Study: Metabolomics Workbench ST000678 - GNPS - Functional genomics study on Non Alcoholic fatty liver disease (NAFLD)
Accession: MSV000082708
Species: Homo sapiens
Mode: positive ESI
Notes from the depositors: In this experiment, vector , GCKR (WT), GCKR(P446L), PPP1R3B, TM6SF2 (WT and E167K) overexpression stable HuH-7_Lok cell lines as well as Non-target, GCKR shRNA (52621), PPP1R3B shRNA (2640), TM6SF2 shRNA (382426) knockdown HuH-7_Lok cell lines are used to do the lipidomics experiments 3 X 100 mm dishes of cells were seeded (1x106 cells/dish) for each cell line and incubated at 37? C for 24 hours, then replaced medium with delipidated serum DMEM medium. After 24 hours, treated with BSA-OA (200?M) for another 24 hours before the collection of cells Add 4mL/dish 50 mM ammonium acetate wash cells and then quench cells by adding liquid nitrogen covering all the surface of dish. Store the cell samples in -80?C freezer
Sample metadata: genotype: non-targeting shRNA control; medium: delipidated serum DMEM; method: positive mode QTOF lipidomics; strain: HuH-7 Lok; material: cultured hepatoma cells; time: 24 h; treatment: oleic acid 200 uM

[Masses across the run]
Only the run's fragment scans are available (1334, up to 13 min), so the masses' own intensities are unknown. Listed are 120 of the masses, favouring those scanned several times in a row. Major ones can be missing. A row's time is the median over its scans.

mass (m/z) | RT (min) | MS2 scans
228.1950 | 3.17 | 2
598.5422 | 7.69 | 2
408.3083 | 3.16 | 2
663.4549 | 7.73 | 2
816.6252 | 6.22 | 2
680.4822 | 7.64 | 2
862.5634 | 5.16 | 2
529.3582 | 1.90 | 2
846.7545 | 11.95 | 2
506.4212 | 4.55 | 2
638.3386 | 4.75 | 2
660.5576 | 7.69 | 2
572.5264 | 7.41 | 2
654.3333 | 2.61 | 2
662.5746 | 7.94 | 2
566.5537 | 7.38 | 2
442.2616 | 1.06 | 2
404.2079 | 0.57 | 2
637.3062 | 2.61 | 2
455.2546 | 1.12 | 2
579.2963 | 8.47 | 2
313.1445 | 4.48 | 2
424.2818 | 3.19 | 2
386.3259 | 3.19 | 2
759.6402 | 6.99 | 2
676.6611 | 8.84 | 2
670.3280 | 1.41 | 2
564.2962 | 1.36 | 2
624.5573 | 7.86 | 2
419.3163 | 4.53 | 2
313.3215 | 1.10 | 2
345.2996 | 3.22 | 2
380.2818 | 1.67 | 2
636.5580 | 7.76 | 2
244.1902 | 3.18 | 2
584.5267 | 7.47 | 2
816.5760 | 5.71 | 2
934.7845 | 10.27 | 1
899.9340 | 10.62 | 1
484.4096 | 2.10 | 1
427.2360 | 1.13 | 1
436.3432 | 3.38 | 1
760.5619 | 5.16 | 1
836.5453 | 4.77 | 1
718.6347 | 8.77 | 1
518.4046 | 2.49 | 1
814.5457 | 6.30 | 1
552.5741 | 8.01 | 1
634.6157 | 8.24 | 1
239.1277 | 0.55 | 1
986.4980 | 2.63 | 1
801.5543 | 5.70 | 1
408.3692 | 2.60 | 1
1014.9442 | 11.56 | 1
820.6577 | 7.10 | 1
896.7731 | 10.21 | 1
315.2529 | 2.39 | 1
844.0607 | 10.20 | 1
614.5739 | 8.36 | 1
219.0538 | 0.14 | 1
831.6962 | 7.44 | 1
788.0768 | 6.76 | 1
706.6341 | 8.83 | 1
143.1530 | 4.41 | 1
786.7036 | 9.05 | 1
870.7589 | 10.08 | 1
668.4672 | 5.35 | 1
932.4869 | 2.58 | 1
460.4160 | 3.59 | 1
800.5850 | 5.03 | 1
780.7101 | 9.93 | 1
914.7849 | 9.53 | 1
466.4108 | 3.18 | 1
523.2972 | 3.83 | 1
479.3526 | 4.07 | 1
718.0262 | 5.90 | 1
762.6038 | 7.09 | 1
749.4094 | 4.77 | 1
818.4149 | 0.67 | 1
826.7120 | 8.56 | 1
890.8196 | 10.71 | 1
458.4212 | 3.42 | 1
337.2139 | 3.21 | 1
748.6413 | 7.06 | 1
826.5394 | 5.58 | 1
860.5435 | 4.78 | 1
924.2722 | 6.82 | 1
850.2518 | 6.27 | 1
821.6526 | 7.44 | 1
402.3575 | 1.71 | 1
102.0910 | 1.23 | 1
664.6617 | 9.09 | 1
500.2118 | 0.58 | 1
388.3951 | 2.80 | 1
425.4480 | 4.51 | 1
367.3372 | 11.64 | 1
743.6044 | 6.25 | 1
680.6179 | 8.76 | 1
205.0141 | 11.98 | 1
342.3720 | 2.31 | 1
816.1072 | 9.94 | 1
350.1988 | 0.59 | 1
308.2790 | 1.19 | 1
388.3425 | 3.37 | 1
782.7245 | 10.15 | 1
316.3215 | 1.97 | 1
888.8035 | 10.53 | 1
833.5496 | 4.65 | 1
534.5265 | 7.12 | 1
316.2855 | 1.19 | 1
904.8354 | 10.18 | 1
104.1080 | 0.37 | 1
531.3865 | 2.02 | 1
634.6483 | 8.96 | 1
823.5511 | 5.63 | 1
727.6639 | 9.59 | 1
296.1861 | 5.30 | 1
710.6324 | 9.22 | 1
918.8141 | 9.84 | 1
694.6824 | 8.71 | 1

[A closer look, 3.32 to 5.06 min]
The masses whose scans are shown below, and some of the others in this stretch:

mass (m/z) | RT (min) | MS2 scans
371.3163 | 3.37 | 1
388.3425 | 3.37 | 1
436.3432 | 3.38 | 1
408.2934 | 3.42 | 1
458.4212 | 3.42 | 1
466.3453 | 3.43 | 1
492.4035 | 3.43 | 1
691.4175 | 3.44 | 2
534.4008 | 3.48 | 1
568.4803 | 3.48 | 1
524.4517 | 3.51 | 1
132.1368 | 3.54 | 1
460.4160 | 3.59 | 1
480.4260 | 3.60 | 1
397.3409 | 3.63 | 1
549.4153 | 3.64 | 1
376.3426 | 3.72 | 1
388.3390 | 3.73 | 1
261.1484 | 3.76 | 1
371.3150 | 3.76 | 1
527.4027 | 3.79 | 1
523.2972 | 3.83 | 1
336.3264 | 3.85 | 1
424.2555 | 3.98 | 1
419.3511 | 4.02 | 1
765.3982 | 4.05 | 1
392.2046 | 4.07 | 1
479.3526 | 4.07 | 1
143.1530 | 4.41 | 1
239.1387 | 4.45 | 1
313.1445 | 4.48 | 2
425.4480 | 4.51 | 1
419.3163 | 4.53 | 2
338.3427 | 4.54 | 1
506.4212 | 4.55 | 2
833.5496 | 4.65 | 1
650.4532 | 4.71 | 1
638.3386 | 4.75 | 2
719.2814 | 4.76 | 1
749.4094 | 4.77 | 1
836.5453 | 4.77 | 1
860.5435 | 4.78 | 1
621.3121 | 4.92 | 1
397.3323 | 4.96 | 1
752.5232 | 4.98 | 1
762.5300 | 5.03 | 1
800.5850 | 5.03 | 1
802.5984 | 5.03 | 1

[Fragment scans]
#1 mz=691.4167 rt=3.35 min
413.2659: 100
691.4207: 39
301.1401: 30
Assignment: Best ion formula, uncertain: C40H60NaO8+. This scan alone may not settle the call. (p = 0.90).
Assigned peaks:
- 301.1401 C16H22NaO4+
- 691.4207 precursor

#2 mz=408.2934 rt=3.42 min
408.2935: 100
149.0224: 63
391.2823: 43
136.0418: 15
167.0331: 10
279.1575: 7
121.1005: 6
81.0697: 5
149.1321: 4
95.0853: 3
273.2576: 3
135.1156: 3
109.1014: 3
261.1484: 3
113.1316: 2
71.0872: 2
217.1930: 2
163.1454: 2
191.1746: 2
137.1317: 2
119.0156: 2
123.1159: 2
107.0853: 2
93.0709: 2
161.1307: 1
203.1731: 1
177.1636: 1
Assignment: Best ion formula, uncertain: C24H42NO2S+. This scan alone may not settle the call. Much of the strong signal is not assigned to this ion.

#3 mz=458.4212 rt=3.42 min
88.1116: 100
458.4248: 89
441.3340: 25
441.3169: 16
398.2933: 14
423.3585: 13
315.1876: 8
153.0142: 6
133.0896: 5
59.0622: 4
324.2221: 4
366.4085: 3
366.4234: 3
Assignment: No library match. Tentative formulas, best first: C27H56NO4+ 0.28. Small ions: 88.1116 C5H14N+.

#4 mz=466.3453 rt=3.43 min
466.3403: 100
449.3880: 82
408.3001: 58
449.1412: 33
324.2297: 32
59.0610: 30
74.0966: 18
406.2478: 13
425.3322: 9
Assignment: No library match. Formula: undetermined. Small ions: 74.0966 C4H12N+, 59.0610 C2H7N2+.

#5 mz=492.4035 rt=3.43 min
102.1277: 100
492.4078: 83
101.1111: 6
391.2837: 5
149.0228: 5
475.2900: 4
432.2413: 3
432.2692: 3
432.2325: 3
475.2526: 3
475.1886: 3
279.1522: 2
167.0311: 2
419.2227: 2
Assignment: Best ion formula, uncertain: C30H54NO4+. This scan alone may not settle the call. (p = 0.67).
Assigned peaks:
- 102.1277 C6H16N+
- 149.0228 C8H5O3+
- 391.2837 C24H39O4+ (C6H15N lost)
- 492.4078 precursor

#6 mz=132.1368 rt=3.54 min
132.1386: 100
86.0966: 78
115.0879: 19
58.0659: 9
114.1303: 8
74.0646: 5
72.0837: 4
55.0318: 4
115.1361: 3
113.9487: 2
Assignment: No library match. Formula: undetermined. Small ions: 86.0966 C5H12N+, 58.0659 C3H8N+. Possible markers: 86.0966 (leucine or isoleucine immonium).

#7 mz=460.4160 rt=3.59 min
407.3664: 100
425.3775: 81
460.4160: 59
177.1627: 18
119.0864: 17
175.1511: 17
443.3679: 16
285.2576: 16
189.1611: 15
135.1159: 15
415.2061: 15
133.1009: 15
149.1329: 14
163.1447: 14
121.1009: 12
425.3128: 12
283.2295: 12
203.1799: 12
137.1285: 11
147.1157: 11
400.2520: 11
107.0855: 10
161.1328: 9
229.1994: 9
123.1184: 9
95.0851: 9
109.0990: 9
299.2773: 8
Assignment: C30H54NO2+; most likely C30H50O2 as [M+NH4]+. No structure assigned. (p = 0.91).
Assigned peaks:
- 95.0851 C7H11+
- 107.0855 C8H11+
- 119.0864 C9H11+
- 121.1009 C9H13+
- 133.1009 C10H13+
- 135.1159 C10H15+
- 147.1157 C11H15+
- 149.1329 C11H17+
- 161.1328 C12H17+
- 177.1627 C13H21+
- 203.1799 C15H23+
- 285.2576 C21H33+ (C9H21NO2 lost)
- 407.3664 C30H47+ (2 H2O + NH3 lost)
- 425.3775 C30H49O+ (H2O + NH3 lost)
- 460.4160 precursor
Chance of each structure for C30H50O2 [M+NH4]+:
- diepoxysqualene, CC(=CCCC=C(C)CCC=C(C)CCC1OC1(C)C)CCC=C(C)CCC1OC1(C)C: 0.20
- CC(=CCCC=C(C)CCC1OC1(C)C)CCC=C(C)CCC=C(C)CCC1OC1(C)C: 0.04
- Lup-20(29)-ene-2alpha,3beta-diol, C=C(C)C1CCC2(C)CCC3(C)C(CCC4C5(C)CC(O)C(O)C(C)(C)C5CCC43C)C12: 0.03
- not listed: 0.73

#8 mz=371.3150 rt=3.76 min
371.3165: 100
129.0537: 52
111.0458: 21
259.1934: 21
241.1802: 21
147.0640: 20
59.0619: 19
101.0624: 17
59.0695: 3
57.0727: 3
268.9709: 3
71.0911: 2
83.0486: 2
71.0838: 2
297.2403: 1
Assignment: Best ion formula, uncertain: C22H43O4+. This spectrum alone may not be enough to confirm it. (p = 0.75).
Assigned peaks:
- 83.0486 C5H7O+
- 129.0537 C6H9O3+
- 147.0640 C6H11O4+
- 241.1802 C14H25O3+ (C8H18O lost)
- 371.3165 precursor
Chance of each structure for C22H42O4 [M+H]+:
- Di(2-ethylhexyl) adipate, CCCCC(CC)COC(=O)CCCCC(=O)OCC(CC)CCCC: 0.44
- Dioctyl adipate, CCCCCCCCOC(=O)CCCCC(=O)OCCCCCCCC: 0.08
- 6-hexadecoxy-6-oxohexanoic acid, CCCCCCCCCCCCCCCCOC(=O)CCCCC(=O)O: 0.03
- not listed: 0.45

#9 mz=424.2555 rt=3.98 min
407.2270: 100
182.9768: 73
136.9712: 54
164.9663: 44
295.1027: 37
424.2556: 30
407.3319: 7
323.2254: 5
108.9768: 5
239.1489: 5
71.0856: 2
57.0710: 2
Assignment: C20H42NO4S2+; most likely C20H38O4S2 as [M+NH4]+. No structure assigned. (p = 0.95).
Assigned peaks:
- 108.9768 C2H5OS2+
- 164.9663 C4H5O3S2+
- 182.9768 C4H7O4S2+
- 295.1027 C12H23O4S2+ (C8H19N lost)
- 323.2254 C16H35O4S+ (C4H7NS lost)
- 407.2270 C20H39O4S2+ (NH3 lost)
- 424.2556 precursor
Chance of each structure for C20H38O4S2 [M+NH4]+:
- CCCCC(CC)COC(=O)CSSCC(=O)OCC(CC)CCCC: 0.29
- CC(C)CCCCCOC(=O)CSSCC(=O)OCCCCCC(C)C: 0.14
- octyl 2-[(2-octoxy-2-oxoethyl)disulfanyl]acetate, CCCCCCCCOC(=O)CSSCC(=O)OCCCCCCCC: 0.07
- CCCCC(C)CCOC(=O)CSSCC(=O)OCCC(C)CCCC: 0.04
- CC(C)CCC(C)COC(=O)CSSCC(=O)OCC(C)CCC(C)C: 0.03
- not listed: 0.43

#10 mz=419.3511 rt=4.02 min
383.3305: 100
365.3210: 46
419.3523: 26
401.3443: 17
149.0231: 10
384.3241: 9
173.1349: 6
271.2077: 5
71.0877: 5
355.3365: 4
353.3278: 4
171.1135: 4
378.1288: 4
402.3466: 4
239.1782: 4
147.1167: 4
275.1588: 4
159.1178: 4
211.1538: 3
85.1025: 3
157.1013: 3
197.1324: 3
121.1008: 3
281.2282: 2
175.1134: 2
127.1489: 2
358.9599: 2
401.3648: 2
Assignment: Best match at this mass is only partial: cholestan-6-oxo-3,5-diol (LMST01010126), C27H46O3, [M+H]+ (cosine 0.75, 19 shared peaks). Tentative formulas, best first: C27H47O3+ 0.89. Under C27H47O3+: peaks explained: 383.3305 C27H43O+, 365.3210 C27H41+, 355.3365 C26H43+. Mass differences fit 2 H2O to 383.3305.

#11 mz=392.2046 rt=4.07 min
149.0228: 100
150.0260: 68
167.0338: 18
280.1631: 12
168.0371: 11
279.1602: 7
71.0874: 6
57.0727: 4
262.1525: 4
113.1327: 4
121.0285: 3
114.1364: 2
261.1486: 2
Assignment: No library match. Tentative formulas, best first: C18H35NO4PS+ 0.10.

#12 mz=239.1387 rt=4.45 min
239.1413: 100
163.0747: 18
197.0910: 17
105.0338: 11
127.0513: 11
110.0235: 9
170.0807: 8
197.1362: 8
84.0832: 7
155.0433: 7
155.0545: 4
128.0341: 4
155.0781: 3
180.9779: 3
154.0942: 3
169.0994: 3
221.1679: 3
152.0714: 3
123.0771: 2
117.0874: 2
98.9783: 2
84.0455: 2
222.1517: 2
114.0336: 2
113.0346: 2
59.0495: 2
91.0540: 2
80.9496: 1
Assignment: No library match. Tentative formulas, best first: C12H19N2O3+ 0.20. Mass differences fit C3H6 to 197.0910. Small ions: 152.0714 C8H10NO2+, 128.0341 C5H6NO3+, 110.0235 C5H4NO2+, 91.0540 C7H7+, 59.0495 C3H7O+.

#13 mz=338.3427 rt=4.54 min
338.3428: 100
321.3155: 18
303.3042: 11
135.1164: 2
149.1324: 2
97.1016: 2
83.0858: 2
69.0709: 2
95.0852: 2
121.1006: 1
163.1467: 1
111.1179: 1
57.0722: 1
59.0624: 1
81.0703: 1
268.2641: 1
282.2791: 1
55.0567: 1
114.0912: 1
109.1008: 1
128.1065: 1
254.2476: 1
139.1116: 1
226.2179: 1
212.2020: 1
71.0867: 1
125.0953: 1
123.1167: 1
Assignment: Composition C22H44NO+; not identified further. (p = 1.00). Likely class: Fatty Acyls.
Assigned peaks:
- 81.0703 C6H9+
- 83.0858 C6H11+
- 95.0852 C7H11+
- 97.1016 C7H13+
- 109.1008 C8H13+
- 114.0912 C6H12NO+
- 121.1006 C9H13+
- 123.1167 C9H15+
- 125.0953 C8H13O+
- 128.1065 C7H14NO+
- 135.1164 C10H15+
- 139.1116 C9H15O+ (C13H29N lost)
- 149.1324 C11H17+
- 212.2020 C13H26NO+ (C9H18 lost)
- 254.2476 C16H32NO+ (C6H12 lost)
- 268.2641 C17H34NO+ (C5H10 lost)
- 282.2791 C18H36NO+ (C4H8 lost)
- 303.3042 C22H39+ (H2O + NH3 lost)
- 321.3155 C22H41O+ (NH3 lost)
- 338.3428 precursor

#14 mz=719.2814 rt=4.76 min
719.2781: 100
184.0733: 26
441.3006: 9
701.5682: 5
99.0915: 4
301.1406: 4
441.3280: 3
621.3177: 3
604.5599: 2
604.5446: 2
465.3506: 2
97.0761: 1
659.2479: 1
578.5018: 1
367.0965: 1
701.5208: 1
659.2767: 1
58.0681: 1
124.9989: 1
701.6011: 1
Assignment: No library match. Formula: undetermined. Small ions: 99.0915 C5H11N2+, 97.0761 C5H9N2+.

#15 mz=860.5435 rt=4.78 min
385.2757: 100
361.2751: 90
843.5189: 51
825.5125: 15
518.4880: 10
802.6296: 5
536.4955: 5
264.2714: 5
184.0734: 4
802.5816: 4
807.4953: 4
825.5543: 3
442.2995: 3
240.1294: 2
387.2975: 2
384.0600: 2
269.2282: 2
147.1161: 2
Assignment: Composition C48H79NO10P+; not identified further. (p = 1.00).
Assigned peaks:
- 184.0734 C5H15NO4P+
- 361.2751 C23H37O3+
- 843.5189 C48H76O10P+ (NH3 lost)

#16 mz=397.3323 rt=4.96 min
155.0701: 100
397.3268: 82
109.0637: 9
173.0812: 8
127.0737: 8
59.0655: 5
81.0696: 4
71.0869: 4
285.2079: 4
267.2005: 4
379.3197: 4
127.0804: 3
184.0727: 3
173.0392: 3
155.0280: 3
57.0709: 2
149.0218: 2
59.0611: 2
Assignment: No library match. Tentative formulas, best first: C24H45O4+ 0.95. The first would be C24H44O4 as [M+H]+. Under C24H45O4+: assigned product ions: 173.0812 C8H13O4+, 155.0701 C8H11O3+, 109.0637 C7H9O+, 81.0696 C6H9+.

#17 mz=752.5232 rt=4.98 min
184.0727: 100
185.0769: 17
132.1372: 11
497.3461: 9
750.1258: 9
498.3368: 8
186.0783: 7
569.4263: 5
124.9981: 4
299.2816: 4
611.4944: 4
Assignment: Lipid: PC 34:5 (C42H74NO8P, [M+H]+).
Assigned peaks:
- 132.1372 C7H18NO+
- 184.0727 C5H15NO4P+
- 498.3368 C27H49NO5P+

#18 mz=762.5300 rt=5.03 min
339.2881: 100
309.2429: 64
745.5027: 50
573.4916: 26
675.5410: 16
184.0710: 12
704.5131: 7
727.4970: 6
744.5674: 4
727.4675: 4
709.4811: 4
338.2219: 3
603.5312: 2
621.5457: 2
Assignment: C40H77NO10P+; most likely C40H73O10P as [M+NH4]+. No structure assigned. (p = 0.96).
Assigned peaks:
- 309.2429 C19H33O3+
- 339.2881 C21H39O3+
- 745.5027 C40H74O10P+ (NH3 lost)

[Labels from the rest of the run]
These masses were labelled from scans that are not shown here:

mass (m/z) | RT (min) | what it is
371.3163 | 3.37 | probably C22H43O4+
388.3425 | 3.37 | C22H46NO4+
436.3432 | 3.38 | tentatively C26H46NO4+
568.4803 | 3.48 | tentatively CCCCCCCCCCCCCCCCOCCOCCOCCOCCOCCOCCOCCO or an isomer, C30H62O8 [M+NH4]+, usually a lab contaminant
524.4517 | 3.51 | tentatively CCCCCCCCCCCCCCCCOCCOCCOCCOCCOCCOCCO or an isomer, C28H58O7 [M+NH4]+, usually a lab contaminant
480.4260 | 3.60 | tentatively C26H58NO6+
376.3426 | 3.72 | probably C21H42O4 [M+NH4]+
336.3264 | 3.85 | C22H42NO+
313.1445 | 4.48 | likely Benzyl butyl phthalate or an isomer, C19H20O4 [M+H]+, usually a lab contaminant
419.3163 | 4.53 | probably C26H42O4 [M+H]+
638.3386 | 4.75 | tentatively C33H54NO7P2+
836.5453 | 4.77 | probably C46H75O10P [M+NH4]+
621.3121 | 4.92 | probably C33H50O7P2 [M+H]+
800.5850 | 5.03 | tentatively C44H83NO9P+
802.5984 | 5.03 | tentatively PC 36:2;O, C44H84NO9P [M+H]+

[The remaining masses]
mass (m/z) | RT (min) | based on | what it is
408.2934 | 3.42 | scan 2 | tentatively C24H42NO2S+ (the spectrum may be mixed)
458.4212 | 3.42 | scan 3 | unknown
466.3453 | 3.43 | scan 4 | unknown
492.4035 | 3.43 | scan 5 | tentatively C30H54NO4+
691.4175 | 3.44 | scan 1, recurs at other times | tentatively C40H60NaO8+ (perhaps background, or a peak's tail)
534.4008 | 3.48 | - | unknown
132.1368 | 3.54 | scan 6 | unknown
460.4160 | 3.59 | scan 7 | probably C30H50O2 [M+NH4]+
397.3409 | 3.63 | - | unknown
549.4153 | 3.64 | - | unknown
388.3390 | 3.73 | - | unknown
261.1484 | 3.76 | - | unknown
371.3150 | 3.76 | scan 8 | tentatively C22H43O4+
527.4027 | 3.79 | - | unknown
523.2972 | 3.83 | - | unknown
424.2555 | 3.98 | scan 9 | probably C20H38O4S2 [M+NH4]+
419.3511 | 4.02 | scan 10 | unknown
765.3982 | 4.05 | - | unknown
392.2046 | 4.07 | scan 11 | unknown
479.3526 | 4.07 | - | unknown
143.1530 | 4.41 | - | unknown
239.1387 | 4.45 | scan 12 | unknown
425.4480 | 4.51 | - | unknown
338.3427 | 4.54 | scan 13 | C22H44NO+
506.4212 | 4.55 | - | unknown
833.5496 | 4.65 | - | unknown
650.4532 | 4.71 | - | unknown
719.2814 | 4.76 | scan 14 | unknown
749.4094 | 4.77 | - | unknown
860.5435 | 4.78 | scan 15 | C48H79NO10P+
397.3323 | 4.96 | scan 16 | unknown
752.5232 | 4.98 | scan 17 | PC 34:5, C42H74NO8P [M+H]+
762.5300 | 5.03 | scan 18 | probably C40H73O10P [M+NH4]+